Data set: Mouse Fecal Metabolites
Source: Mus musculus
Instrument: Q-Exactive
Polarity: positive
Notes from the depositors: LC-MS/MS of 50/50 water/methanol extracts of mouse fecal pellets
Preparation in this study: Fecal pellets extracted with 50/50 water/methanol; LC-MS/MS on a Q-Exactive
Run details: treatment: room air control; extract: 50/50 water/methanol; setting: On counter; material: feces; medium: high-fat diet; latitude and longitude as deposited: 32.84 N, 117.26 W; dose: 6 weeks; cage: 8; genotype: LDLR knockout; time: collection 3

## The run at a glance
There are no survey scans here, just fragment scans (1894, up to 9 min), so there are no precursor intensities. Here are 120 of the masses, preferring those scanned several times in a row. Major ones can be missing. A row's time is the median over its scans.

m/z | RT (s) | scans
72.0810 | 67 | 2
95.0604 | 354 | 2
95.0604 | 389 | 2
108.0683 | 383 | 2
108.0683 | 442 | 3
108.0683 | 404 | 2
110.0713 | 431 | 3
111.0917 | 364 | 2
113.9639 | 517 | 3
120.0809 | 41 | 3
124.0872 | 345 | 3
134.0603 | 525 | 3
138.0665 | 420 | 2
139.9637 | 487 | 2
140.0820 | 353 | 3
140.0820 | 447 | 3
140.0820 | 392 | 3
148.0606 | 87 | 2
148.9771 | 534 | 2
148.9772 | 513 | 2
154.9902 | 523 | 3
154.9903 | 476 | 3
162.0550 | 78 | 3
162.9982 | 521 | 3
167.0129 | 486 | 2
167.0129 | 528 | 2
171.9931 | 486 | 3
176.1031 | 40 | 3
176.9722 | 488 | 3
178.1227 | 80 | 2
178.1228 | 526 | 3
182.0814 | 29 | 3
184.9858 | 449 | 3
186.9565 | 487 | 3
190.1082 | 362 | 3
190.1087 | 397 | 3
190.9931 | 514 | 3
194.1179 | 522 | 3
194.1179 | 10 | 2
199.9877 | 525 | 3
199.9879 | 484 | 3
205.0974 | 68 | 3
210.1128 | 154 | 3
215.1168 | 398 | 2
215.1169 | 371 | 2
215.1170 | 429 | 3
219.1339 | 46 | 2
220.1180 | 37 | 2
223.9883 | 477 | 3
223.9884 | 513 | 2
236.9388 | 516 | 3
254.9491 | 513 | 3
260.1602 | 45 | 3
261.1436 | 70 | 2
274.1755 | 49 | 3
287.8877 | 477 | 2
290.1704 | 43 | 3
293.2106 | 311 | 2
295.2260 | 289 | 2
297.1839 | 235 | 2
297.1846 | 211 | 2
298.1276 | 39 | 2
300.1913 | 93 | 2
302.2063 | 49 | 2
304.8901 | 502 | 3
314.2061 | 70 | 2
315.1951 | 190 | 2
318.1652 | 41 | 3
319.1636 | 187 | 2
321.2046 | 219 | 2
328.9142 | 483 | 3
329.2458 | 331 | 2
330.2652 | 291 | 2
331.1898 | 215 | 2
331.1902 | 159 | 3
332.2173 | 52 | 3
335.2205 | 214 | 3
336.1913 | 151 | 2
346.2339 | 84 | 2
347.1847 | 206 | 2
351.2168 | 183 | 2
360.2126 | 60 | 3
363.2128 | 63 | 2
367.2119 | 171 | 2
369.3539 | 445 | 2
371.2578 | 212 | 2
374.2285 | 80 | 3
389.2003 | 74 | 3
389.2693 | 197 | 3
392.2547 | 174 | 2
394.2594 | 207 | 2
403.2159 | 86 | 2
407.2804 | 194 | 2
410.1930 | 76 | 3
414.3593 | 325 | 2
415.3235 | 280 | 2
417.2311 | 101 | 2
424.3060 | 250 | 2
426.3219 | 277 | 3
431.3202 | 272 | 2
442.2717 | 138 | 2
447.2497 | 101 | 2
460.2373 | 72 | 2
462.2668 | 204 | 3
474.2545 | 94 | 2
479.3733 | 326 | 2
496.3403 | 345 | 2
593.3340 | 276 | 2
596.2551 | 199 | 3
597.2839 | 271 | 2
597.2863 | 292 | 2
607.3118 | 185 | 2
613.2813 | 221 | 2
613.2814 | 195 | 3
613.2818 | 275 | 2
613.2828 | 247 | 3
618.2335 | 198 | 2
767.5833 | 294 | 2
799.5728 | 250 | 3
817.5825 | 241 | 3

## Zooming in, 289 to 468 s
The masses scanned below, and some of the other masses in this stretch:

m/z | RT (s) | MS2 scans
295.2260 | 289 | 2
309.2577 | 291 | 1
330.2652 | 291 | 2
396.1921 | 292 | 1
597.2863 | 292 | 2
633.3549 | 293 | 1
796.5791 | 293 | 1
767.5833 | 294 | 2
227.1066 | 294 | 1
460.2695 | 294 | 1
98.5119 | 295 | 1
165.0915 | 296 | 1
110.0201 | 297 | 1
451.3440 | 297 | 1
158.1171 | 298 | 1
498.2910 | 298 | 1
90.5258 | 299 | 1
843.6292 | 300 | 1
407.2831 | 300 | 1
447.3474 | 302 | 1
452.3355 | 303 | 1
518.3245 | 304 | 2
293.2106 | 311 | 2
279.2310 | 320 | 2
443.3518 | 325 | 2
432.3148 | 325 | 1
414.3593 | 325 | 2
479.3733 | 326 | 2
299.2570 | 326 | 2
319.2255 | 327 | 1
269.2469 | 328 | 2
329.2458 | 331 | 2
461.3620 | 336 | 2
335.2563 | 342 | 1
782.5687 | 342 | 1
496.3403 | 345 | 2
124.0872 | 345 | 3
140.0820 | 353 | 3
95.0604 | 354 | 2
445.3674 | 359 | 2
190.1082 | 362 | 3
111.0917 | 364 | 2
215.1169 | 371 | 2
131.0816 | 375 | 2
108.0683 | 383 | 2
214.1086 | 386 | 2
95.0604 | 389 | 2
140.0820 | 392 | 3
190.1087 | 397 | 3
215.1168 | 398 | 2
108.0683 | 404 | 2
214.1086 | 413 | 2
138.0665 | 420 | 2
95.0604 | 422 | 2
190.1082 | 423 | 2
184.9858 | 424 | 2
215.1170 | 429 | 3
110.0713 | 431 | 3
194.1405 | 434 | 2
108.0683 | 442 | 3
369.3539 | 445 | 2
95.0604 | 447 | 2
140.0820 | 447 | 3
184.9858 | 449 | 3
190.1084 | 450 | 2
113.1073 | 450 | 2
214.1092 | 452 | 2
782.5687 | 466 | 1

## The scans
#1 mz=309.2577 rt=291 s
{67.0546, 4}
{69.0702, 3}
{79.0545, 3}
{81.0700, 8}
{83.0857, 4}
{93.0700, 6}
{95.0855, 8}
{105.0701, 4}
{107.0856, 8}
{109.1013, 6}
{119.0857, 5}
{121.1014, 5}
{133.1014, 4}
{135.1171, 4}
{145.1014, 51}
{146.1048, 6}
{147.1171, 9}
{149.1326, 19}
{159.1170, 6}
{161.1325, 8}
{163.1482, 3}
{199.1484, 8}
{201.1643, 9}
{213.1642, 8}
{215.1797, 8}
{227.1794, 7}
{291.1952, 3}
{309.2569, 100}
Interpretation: Tentative composition C23H33+.
Assigned peaks: 309.2569 = C23H33+ precursor | 227.1794 = C17H23+ (loss of C6H10) | 215.1797 = C16H23+ (loss of C7H10) | 213.1642 = C16H21+ (loss of C7H12) | 201.1643 = C15H21+ | 199.1484 = C15H19+ | 163.1482 = C12H19+ | 161.1325 = C12H17+ | 159.1170 = C12H15+ | 149.1326 = C11H17+ | 147.1171 = C11H15+ | 145.1014 = C11H13+ | 135.1171 = C10H15+ | 133.1014 = C10H13+ | 121.1014 = C9H13+ | 119.0857 = C9H11+ | 109.1013 = C8H13+ | 107.0856 = C8H11+ | 105.0701 = C8H9+ | 95.0855 = C7H11+ | 93.0700 = C7H9+ | 83.0857 = C6H11+ | 81.0700 = C6H9+ | 79.0545 = C6H7+ | 69.0702 = C5H9+ | 67.0546 = C5H7+

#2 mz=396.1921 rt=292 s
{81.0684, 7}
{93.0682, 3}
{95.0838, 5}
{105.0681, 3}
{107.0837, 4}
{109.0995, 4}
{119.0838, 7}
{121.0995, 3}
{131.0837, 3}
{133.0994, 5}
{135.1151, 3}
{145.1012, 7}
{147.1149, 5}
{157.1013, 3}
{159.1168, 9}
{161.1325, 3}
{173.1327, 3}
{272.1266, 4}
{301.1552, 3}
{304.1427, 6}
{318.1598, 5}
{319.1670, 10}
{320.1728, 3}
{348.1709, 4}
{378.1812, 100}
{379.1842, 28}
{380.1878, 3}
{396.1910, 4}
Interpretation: Tentative composition C22H26N3O4+.
Assigned peaks: 396.1910 = C22H26N3O4+ precursor | 378.1812 = C22H24N3O3+ (loss of H2O) | 348.1709 = C21H22N3O2+ (loss of CH4O2) | 319.1670 = C17H23N2O4+ (loss of C5H3N) | 318.1598 = C20H20N3O+ (loss of C2H6O3) | 159.1168 = C12H15+ | 145.1012 = C11H13+

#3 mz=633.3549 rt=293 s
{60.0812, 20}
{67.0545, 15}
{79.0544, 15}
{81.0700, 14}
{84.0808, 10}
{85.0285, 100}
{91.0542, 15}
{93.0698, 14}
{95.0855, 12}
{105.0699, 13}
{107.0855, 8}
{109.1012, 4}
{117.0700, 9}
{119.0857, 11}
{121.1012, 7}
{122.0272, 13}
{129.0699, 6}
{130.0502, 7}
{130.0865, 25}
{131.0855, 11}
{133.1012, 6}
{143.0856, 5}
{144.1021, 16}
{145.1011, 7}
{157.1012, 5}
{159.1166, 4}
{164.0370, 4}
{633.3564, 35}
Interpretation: Low-mass fragments fit 145.1011 C11H13+, 133.1012 C10H13+, 131.0855 C10H11+, 130.0502 C5H8NO3+, 129.0699 C10H9+, 121.1012 C9H13+, 119.0857 C9H11+, 117.0700 C9H9+, 107.0855 C8H11+, 105.0699 C8H9+, 95.0855 C7H11+, 93.0698 C7H9+, 91.0542 C7H7+, 85.0285 C4H5O2+, 84.0808 C5H10N+, 81.0700 C6H9+, 79.0544 C6H7+, 67.0545 C5H7+, 60.0812 C3H10N+.

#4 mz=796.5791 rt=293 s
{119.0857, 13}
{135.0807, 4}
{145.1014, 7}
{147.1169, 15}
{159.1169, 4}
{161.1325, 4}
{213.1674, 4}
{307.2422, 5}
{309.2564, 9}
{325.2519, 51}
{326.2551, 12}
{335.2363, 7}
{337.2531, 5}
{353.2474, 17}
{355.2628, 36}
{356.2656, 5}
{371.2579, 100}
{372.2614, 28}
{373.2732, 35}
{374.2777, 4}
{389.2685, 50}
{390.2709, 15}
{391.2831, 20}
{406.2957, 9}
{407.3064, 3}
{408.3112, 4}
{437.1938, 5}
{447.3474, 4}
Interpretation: Low-mass fragments fit 147.1169 C11H15+, 145.1014 C11H13+, 119.0857 C9H11+.

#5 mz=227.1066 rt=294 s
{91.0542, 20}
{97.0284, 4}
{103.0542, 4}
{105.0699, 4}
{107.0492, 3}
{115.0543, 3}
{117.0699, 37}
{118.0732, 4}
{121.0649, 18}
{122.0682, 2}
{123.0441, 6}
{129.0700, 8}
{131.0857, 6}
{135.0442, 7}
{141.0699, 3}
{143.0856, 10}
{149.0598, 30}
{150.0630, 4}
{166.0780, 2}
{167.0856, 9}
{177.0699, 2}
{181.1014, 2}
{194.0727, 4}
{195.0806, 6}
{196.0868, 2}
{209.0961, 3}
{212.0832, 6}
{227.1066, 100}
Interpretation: [M+H]+ of C15H14O2; best candidate, uncertain: Pinosylvin methyl ether, COc1cc(O)cc(C=Cc2ccccc2)c1.
Chance of each structure for C15H14O2 [M+H]+: Pinosylvin methyl ether, COc1cc(O)cc(C=Cc2ccccc2)c1 0.65 | C=C1C(OC)=CC(=O)C1C=Cc1ccccc1 0.04 | 5-methoxy-2-[(E)-2-phenylethenyl]phenol, COc1ccc(C=Cc2ccccc2)c(O)c1 0.03 | not listed 0.28
Assigned peaks: 227.1066 = C15H15O2+ precursor | 212.0832 = C14H12O2+• | 209.0961 = C15H13O+ (loss of H2O) | 195.0806 = C14H11O+ (loss of CH4O) | 194.0727 = C14H10O+• | 181.1014 = C14H13+ (loss of CH2O2) | 177.0699 = C14H9+ | 167.0856 = C13H11+ (loss of C2H4O2) | 149.0598 = C9H9O2+ (loss of C6H6) | 143.0856 = C11H11+ (loss of C4H4O2) | 141.0699 = C11H9+ (loss of C4H6O2) | 135.0442 = C8H7O2+ (loss of C7H8) | 131.0857 = C10H11+ (loss of C5H4O2) | 129.0700 = C10H9+ (loss of C5H6O2) | 123.0441 = C7H7O2+ | 121.0649 = C8H9O+ | 117.0699 = C9H9+ | 115.0543 = C9H7+ | 107.0492 = C7H7O+ | 105.0699 = C8H9+ | 103.0542 = C8H7+ | 97.0284 = C5H5O2+ | 91.0542 = C7H7+

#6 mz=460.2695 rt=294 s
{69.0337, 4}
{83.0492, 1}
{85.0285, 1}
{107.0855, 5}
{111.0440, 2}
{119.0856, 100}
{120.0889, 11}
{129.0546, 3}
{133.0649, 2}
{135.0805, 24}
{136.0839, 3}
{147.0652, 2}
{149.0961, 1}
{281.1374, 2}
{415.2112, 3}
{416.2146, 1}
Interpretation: Low-mass fragments fit 119.0856 C9H11+. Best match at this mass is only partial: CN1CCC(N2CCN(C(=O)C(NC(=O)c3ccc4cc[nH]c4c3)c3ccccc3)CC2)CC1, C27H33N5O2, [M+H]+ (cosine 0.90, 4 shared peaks).

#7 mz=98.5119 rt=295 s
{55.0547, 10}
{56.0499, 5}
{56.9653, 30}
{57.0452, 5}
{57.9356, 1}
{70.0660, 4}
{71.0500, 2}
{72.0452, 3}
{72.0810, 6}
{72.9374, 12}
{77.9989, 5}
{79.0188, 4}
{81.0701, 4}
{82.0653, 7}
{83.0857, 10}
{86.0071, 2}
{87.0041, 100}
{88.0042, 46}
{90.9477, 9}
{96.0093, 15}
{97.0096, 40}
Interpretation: No confident match or formula.

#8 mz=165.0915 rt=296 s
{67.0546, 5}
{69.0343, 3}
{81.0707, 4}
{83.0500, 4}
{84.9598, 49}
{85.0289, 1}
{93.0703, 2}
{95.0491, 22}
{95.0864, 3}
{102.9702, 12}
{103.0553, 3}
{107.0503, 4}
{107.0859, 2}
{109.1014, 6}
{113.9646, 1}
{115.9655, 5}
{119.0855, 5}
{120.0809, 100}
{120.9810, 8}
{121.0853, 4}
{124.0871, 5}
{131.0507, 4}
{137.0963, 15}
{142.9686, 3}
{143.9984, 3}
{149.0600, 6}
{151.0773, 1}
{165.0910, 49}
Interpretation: Neutral losses: CO to 137.0963. Low-mass fragments fit 120.0809 C8H10N+, 109.1014 C8H13+.

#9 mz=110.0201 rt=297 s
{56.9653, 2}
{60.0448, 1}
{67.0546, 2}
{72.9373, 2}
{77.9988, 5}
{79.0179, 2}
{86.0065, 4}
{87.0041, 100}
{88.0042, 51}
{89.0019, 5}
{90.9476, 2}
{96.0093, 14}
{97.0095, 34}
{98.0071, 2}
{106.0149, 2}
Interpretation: Likely inorganic or metal-containing ion. This scan alone may not settle the call.

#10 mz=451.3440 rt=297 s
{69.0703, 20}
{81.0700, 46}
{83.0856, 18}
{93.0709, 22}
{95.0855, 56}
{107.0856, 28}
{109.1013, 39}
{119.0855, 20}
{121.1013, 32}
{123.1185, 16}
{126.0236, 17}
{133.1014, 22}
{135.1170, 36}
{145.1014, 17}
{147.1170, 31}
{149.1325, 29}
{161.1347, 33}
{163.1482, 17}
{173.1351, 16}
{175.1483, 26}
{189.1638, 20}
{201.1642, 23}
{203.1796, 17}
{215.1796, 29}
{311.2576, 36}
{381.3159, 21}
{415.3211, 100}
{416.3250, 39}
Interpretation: C27H47O5+; most likely C27H46O5 as [M+H]+. No structure assigned.
Chance of each structure for C27H46O5 [M+H]+: 3alpha,7alpha,24-trihydroxy-5beta-cholestan-26-oic acid, CC(CCC(O)C(C)C(=O)O)C1CCC2C3C(O)CC4CC(O)CCC4(C)C3CCC12C 0.06 | CC(CCC(O)C(C)C(=O)O)C1CCC2C3CC(O)C4CC(O)CCC4(C)C3CCC12C 0.05 | CC(CCCC(CO)C(=O)O)C1CCC2C3C(O)CC4CC(O)CCC4(C)C3CCC12C (in silico) 0.04 | not listed 0.85
Assigned peaks: 415.3211 = C27H43O3+ (loss of 2 H2O) | 311.2576 = C19H35O3+ | 215.1796 = C16H23+ | 203.1796 = C15H23+ | 201.1642 = C15H21+ | 189.1638 = C14H21+ | 175.1483 = C13H19+ | 163.1482 = C12H19+ | 149.1325 = C11H17+ | 147.1170 = C11H15+ | 145.1014 = C11H13+ | 135.1170 = C10H15+ | 133.1014 = C10H13+ | 121.1013 = C9H13+ | 119.0855 = C9H11+ | 109.1013 = C8H13+ | 107.0856 = C8H11+ | 95.0855 = C7H11+ | 93.0709 = C7H9+ | 83.0856 = C6H11+ | 81.0700 = C6H9+ | 69.0703 = C5H9+

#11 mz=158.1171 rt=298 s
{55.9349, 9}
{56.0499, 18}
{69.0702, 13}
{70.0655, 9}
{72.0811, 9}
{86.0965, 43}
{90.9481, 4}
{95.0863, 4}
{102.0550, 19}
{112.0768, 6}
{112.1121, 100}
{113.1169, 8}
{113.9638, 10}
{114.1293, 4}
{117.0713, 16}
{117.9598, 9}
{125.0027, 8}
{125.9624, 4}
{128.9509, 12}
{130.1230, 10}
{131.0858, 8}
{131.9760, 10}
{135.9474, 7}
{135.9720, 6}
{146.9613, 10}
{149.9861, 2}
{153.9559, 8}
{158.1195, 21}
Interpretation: C8H16NO2+; most likely C8H15NO2 as [M+H]+. No structure assigned.
Chance of each structure for C8H15NO2 [M+H]+: 2-methyl-4-(2-methylpropyl)-1,3-oxazolidin-5-one, CC(C)CC1NC(C)OC1=O 0.09 | 2-(ethenylamino)-4-methylpentanoic acid, C=CNC(CC(C)C)C(=O)O 0.05 | not listed 0.86
Assigned peaks: 158.1195 = C8H16NO2+ precursor | 130.1230 = C7H16NO+ (loss of CO) | 112.1121 = C7H14N+ (loss of CH2O2) | 112.0768 = C6H10NO+ (loss of C2H6O) | 102.0550 = C4H8NO2+ (loss of C4H8) | 95.0863 = C7H11+ (loss of CH5NO2) | 86.0965 = C5H12N+ (loss of C3H4O2) | 72.0811 = C4H10N+ (loss of C4H6O2) | 70.0655 = C4H8N+ (loss of C4H8O2) | 69.0702 = C5H9+ (loss of C3H7NO2) | 56.0499 = C3H6N+

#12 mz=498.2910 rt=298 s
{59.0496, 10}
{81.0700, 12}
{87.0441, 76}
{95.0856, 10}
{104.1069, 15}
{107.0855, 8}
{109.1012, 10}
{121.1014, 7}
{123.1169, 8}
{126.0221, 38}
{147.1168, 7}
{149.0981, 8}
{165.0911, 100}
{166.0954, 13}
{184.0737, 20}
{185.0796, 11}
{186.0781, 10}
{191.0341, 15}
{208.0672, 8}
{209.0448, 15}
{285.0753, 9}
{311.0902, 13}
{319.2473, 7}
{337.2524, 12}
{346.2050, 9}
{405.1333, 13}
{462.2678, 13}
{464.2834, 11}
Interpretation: C26H44NO6S+; most likely C26H43NO6S as [M+H]+. No structure assigned. This scan alone may not settle the call.
Chance of each structure for C26H43NO6S [M+H]+: Cc1c(C)c2c(c(C)c1O)CCC(C)(CCCC(C)CCCC(C)C(=O)NCCS(=O)(=O)O)O2 (in silico) 0.12 | not listed 0.88
Assigned peaks: 462.2678 = C26H40NO4S+ (loss of 2 H2O) | 346.2050 = C17H32NO4S+ | 337.2524 = C24H33O+ | 209.0448 = C10H9O5+ | 191.0341 = C10H7O4+ | 165.0911 = C10H13O2+ | 147.1168 = C11H15+ | 126.0221 = C2H8NO3S+ | 123.1169 = C9H15+ | 121.1014 = C9H13+ | 109.1012 = C8H13+ | 107.0855 = C8H11+ | 104.1069 = C5H14NO+ | 95.0856 = C7H11+ | 87.0441 = C4H7O2+ | 81.0700 = C6H9+ | 59.0496 = C3H7O+

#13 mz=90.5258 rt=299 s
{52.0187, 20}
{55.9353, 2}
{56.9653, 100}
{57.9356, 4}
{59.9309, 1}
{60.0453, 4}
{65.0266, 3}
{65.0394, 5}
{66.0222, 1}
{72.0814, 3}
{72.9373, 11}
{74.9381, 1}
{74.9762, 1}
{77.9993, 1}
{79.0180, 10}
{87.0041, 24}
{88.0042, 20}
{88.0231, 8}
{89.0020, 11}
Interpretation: Unknown.

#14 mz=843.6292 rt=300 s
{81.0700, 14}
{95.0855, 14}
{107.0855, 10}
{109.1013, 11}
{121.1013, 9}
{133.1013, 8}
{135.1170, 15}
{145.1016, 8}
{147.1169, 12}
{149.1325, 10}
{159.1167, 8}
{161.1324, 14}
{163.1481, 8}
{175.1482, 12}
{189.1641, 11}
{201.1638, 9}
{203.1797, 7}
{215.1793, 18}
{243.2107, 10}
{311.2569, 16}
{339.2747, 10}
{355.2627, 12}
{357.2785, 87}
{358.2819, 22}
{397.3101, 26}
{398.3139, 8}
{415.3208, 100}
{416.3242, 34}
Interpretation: Low-mass fragments fit 163.1481 C12H19+, 161.1324 C12H17+, 159.1167 C12H15+, 149.1325 C11H17+, 147.1169 C11H15+, 145.1016 C11H13+, 135.1170 C10H15+, 133.1013 C10H13+, 121.1013 C9H13+, 109.1013 C8H13+, 107.0855 C8H11+, 95.0855 C7H11+, 81.0700 C6H9+.

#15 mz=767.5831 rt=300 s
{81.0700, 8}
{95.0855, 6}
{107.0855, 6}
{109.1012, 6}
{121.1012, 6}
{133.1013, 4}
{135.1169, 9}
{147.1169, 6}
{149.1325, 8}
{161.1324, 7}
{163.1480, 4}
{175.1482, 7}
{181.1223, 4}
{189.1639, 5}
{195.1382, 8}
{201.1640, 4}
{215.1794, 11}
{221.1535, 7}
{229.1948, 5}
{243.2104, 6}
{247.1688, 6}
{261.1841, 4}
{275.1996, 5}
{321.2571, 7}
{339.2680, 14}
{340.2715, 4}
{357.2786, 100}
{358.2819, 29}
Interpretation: Tentatively CC(CCC(=O)OC1CCC2(C)C(CCC3C2CC(O)C2(C)C(C(C)CCC(=O)O)CCC32)C1)C1CCC2C3CCC4CC(O)CCC4(C)C3CC(O)C12C or a related isomer (C48H78O7, [M+H]+). Class: Steroids and steroid derivatives.
Assigned peaks: 357.2786 = C24H37O2+ | 339.2680 = C24H35O+ | 321.2571 = C24H33+ | 275.1996 = C18H27O2+ | 247.1688 = C16H23O2+ | 243.2104 = C18H27+ | 229.1948 = C17H25+ | 221.1535 = C14H21O2+ | 215.1794 = C16H23+ | 201.1640 = C15H21+ | 195.1382 = C12H19O2+ | 189.1639 = C14H21+ | 175.1482 = C13H19+ | 163.1480 = C12H19+ | 161.1324 = C12H17+ | 149.1325 = C11H17+ | 147.1169 = C11H15+ | 135.1169 = C10H15+ | 121.1012 = C9H13+ | 109.1012 = C8H13+ | 107.0855 = C8H11+ | 95.0855 = C7H11+ | 81.0700 = C6H9+

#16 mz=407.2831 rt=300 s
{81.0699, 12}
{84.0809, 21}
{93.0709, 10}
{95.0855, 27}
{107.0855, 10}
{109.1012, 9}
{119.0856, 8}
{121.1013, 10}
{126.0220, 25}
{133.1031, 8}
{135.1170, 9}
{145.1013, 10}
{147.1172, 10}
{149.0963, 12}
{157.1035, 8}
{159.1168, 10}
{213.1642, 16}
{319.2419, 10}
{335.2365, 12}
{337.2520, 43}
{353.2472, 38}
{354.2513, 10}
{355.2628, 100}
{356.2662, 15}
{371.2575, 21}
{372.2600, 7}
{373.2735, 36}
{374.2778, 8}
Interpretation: Low-mass fragments fit 159.1168 C12H15+, 147.1172 C11H15+, 145.1013 C11H13+, 135.1170 C10H15+, 121.1013 C9H13+, 119.0856 C9H11+, 109.1012 C8H13+, 107.0855 C8H11+, 95.0855 C7H11+, 93.0709 C7H9+, 84.0809 C5H10N+, 81.0699 C6H9+.

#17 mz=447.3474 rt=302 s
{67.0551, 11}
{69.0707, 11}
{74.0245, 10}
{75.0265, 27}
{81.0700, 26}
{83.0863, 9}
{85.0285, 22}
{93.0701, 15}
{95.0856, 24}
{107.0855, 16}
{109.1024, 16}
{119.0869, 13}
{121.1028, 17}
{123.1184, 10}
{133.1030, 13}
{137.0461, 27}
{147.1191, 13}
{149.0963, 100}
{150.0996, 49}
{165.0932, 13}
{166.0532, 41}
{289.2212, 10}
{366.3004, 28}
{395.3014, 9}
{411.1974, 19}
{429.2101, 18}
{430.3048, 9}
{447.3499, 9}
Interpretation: Composition C28H47O4+; not identified further. This scan alone may not settle the call. Some main peaks are unassigned, so the spectrum may be mixed.

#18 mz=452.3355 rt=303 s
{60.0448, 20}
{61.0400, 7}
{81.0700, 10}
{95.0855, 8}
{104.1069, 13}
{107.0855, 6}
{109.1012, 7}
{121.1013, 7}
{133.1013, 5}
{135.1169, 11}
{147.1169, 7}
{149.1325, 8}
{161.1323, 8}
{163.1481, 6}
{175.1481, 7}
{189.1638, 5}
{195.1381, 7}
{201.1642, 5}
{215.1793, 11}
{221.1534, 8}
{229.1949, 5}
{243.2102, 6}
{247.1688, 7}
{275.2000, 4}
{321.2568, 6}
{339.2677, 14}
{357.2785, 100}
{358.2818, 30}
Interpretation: C26H46NO5+; most likely C26H42O5 as [M+NH4]+. No structure assigned.
Chance of each structure for C26H42O5 [M+NH4]+: CC(=O)OC1CC2CC(O)CCC2(C)C2CCC3(C)C(C(C)CCC(=O)O)CCC3C12 0.11 | CC(=O)OC1CCC2(C)C(CCC3C2CC(O)C2(C)C(C(C)CCC(=O)O)CCC32)C1 0.10 | CC(=O)OC1CCC2(C)C(C1)CC(O)C1C2CCC2(C)C(C(C)CCC(=O)O)CCC12 0.09 | CC(=O)OC1CC2C(CCC3CC(O)CCC32C)C2CCC(C(C)CCC(=O)O)C12C 0.05 | not listed 0.65
Assigned peaks: 357.2785 = C24H37O2+ | 339.2677 = C24H35O+ | 321.2568 = C24H33+ | 275.2000 = C18H27O2+ | 247.1688 = C16H23O2+ | 243.2102 = C18H27+ | 229.1949 = C17H25+ | 221.1534 = C14H21O2+ | 215.1793 = C16H23+ | 201.1642 = C15H21+ | 195.1381 = C12H19O2+ | 189.1638 = C14H21+ | 175.1481 = C13H19+ | 163.1481 = C12H19+ | 161.1323 = C12H17+ | 149.1325 = C11H17+ | 147.1169 = C11H15+ | 135.1169 = C10H15+ | 133.1013 = C10H13+ | 121.1013 = C9H13+ | 109.1012 = C8H13+ | 107.0855 = C8H11+ | 95.0855 = C7H11+ | 81.0700 = C6H9+

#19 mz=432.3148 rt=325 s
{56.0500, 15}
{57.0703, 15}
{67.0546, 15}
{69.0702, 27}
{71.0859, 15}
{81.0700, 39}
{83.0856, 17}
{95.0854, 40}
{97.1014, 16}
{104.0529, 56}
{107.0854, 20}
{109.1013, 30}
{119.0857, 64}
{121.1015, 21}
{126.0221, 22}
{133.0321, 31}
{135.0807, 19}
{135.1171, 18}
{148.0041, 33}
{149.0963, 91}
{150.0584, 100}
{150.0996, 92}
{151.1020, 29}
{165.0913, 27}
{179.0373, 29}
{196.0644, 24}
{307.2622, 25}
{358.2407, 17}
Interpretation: C23H46NO4S+; most likely C23H45NO4S as [M+H]+. No structure assigned. Class: Carboxylic acids and derivatives.
Assigned peaks: 358.2407 = C19H36NO3S+ (loss of C4H10O) | 307.2622 = C20H35O2+ | 196.0644 = C6H14NO4S+ | 179.0373 = C6H11O4S+ | 165.0913 = C10H13O2+ | 150.0584 = C5H12NO2S+ | 149.0963 = C10H13O+ | 135.1171 = C10H15+ | 135.0807 = C9H11O+ | 133.0321 = C5H9O2S+ | 126.0221 = C2H8NO3S+ | 121.1015 = C9H13+ | 119.0857 = C9H11+ | 109.1013 = C8H13+ | 107.0854 = C8H11+ | 104.0529 = C4H10NS+ | 97.1014 = C7H13+ | 95.0854 = C7H11+ | 83.0856 = C6H11+ | 81.0700 = C6H9+ | 71.0859 = C5H11+ | 69.0702 = C5H9+ | 67.0546 = C5H7+ | 57.0703 = C4H9+ | 56.0500 = C3H6N+

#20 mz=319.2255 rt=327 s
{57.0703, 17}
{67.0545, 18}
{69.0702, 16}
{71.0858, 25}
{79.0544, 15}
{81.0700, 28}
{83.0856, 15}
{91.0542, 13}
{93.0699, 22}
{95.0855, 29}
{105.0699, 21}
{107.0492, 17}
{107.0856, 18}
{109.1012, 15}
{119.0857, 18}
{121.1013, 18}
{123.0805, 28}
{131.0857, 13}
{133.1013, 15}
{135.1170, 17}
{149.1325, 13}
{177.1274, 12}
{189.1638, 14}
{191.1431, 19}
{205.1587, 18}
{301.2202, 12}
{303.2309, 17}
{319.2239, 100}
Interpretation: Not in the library, but it fragments like FA 20:4 offset by +13.9793 = +O -H2. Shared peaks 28, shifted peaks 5. So [M+H]+ of C20H30O3. The scaffold is a hypothesis.
Assigned peaks: 319.2239 = C20H31O3+ precursor | 191.1431 = C13H19O+ | 177.1274 = C12H17O+ | 149.1325 = C11H17+ | 135.1170 = C10H15+ | 133.1013 = C10H13+ | 131.0857 = C10H11+ | 123.0805 = C8H11O+ | 121.1013 = C9H13+ | 119.0857 = C9H11+ | 109.1012 = C8H13+ | 107.0856 = C8H11+ | 107.0492 = C7H7O+ | 105.0699 = C8H9+ | 95.0855 = C7H11+ | 93.0699 = C7H9+ | 91.0542 = C7H7+ | 83.0856 = C6H11+ | 81.0700 = C6H9+ | 79.0544 = C6H7+ | 71.0858 = C5H11+ | 69.0702 = C5H9+ | 67.0545 = C5H7+ | 57.0703 = C4H9+

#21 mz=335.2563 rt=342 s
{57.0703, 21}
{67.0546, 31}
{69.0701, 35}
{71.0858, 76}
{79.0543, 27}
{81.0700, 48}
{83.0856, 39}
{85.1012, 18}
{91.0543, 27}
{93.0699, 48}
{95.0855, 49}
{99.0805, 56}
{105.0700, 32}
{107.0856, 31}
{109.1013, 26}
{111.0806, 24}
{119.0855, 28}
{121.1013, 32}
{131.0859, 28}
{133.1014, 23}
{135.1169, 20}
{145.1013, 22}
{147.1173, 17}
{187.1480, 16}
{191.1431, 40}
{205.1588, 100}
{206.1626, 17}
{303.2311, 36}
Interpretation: Level 3: related to FA 18:4, with +C3H6O (+58.0419 Da). 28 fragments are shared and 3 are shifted. That gives C21H34O3 ([M+H]+). The link is tentative.
Assigned peaks: 205.1588 = C14H21O+ | 191.1431 = C13H19O+ | 147.1173 = C11H15+ | 145.1013 = C11H13+ | 135.1169 = C10H15+ | 133.1014 = C10H13+ | 131.0859 = C10H11+ | 121.1013 = C9H13+ | 119.0855 = C9H11+ | 111.0806 = C7H11O+ | 109.1013 = C8H13+ | 107.0856 = C8H11+ | 105.0700 = C8H9+ | 99.0805 = C6H11O+ | 95.0855 = C7H11+ | 93.0699 = C7H9+ | 91.0543 = C7H7+ | 83.0856 = C6H11+ | 81.0700 = C6H9+ | 79.0543 = C6H7+ | 71.0858 = C5H11+ | 69.0701 = C5H9+ | 67.0546 = C5H7+ | 57.0703 = C4H9+

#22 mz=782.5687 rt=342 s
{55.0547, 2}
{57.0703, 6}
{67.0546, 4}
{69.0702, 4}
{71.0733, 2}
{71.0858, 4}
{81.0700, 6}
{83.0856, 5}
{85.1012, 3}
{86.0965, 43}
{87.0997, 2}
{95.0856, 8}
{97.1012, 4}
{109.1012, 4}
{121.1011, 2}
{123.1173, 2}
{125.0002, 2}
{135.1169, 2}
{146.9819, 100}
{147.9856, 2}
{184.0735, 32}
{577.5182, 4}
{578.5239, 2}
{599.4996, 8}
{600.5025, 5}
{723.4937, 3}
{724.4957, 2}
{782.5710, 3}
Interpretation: Lipid PC 34:1 (C42H82NO8P, [M+Na]+); chains and positions are not fixed.
Assigned peaks: 782.5710 = C42H82NNaO8P+ precursor | 146.9819 = C2H5NaO4P+ | 109.1012 = C8H13+ | 95.0856 = C7H11+ | 86.0965 = C5H12N+ | 83.0856 = C6H11+ | 81.0700 = C6H9+ | 71.0858 = C5H11+ | 69.0702 = C5H9+ | 57.0703 = C4H9+

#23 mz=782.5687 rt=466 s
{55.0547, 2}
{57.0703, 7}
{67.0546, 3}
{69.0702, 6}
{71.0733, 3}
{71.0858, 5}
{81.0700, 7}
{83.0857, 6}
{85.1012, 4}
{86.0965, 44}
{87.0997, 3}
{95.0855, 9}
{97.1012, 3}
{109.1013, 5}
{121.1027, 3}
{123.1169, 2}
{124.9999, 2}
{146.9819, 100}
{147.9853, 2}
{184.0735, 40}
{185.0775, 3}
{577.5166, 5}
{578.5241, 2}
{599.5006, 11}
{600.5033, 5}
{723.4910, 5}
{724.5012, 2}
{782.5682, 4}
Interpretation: C42H82NNaO8P+; most likely C42H82NO8P as [M+Na]+. No structure assigned. Class: Glycerophospholipids.
Assigned peaks: 782.5682 = C42H82NNaO8P+ precursor | 723.4910 = C39H73NaO8P+ (loss of C3H9N) | 146.9819 = C2H5NaO4P+ | 109.1013 = C8H13+ | 95.0855 = C7H11+ | 86.0965 = C5H12N+ | 83.0857 = C6H11+ | 81.0700 = C6H9+ | 71.0858 = C5H11+ | 69.0702 = C5H9+ | 57.0703 = C4H9+

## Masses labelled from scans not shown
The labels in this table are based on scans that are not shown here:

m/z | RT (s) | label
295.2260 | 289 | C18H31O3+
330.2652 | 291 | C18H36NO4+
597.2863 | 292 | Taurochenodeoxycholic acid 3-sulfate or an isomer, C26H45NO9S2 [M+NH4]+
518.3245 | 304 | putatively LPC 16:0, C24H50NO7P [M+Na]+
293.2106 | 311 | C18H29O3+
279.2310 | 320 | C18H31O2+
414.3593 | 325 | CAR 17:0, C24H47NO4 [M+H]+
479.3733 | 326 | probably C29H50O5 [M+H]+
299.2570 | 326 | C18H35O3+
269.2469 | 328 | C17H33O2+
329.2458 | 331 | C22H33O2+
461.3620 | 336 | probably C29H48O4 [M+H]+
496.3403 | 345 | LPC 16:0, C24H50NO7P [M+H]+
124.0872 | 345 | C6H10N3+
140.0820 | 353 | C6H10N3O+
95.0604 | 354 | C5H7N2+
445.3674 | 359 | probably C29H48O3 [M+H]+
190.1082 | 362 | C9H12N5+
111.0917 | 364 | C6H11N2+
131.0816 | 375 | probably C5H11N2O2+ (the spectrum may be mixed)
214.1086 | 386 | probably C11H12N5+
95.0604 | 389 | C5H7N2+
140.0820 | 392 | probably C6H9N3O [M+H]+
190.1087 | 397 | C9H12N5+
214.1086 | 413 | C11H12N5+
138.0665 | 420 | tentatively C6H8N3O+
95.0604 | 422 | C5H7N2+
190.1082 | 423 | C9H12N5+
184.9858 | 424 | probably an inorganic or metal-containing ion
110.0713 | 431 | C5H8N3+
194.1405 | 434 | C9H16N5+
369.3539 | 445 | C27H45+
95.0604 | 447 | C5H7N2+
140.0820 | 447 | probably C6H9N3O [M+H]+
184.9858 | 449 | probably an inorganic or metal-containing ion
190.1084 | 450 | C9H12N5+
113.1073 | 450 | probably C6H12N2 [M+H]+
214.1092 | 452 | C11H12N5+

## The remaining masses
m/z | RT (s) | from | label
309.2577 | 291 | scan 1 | tentatively C23H33+
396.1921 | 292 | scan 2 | tentatively C22H26N3O4+
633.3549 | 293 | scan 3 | no label
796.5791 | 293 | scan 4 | no label
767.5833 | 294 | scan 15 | tentatively CC(CCC(=O)OC1CCC2(C)C(CCC3C2CC(O)C2(C)C(C(C)CCC(=O)O)CCC32)C1)C1CCC2C3CCC4CC(O)CCC4(C)C3CC(O)C12C or an isomer, C48H78O7 [M+H]+
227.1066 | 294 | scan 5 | tentatively Pinosylvin methyl ether, C15H14O2 [M+H]+
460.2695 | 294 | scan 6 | no label
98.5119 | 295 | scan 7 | no label
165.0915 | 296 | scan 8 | no label
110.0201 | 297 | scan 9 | probably an inorganic or metal-containing ion
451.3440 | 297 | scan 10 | probably C27H46O5 [M+H]+
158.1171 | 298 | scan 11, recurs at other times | probably C8H15NO2 [M+H]+ (perhaps background, or a peak's tail)
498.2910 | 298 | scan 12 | probably C26H43NO6S [M+H]+
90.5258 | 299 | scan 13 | no label
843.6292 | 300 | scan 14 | no label
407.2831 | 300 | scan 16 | no label
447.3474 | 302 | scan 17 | probably C28H47O4+ (the spectrum may be mixed)
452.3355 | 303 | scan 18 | probably C26H42O5 [M+NH4]+
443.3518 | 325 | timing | probably [M+H-2H2O]+ of the molecule that gives 479.3733 (C29H50O5)
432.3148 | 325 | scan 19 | probably C23H45NO4S [M+H]+
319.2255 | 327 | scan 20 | probably C20H30O3 [M+H]+
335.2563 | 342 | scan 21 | probably C21H34O3 [M+H]+
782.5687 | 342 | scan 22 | PC 34:1, C42H82NO8P [M+Na]+
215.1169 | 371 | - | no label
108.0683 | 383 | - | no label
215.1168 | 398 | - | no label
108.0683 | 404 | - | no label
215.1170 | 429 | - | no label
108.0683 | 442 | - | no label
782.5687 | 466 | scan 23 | probably C42H82NO8P [M+Na]+

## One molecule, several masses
- At 326 s, 2 masses probably come from one molecule, C29H50O5: 479.3733 [M+H]+ and 443.3518 [M+H-2H2O]+.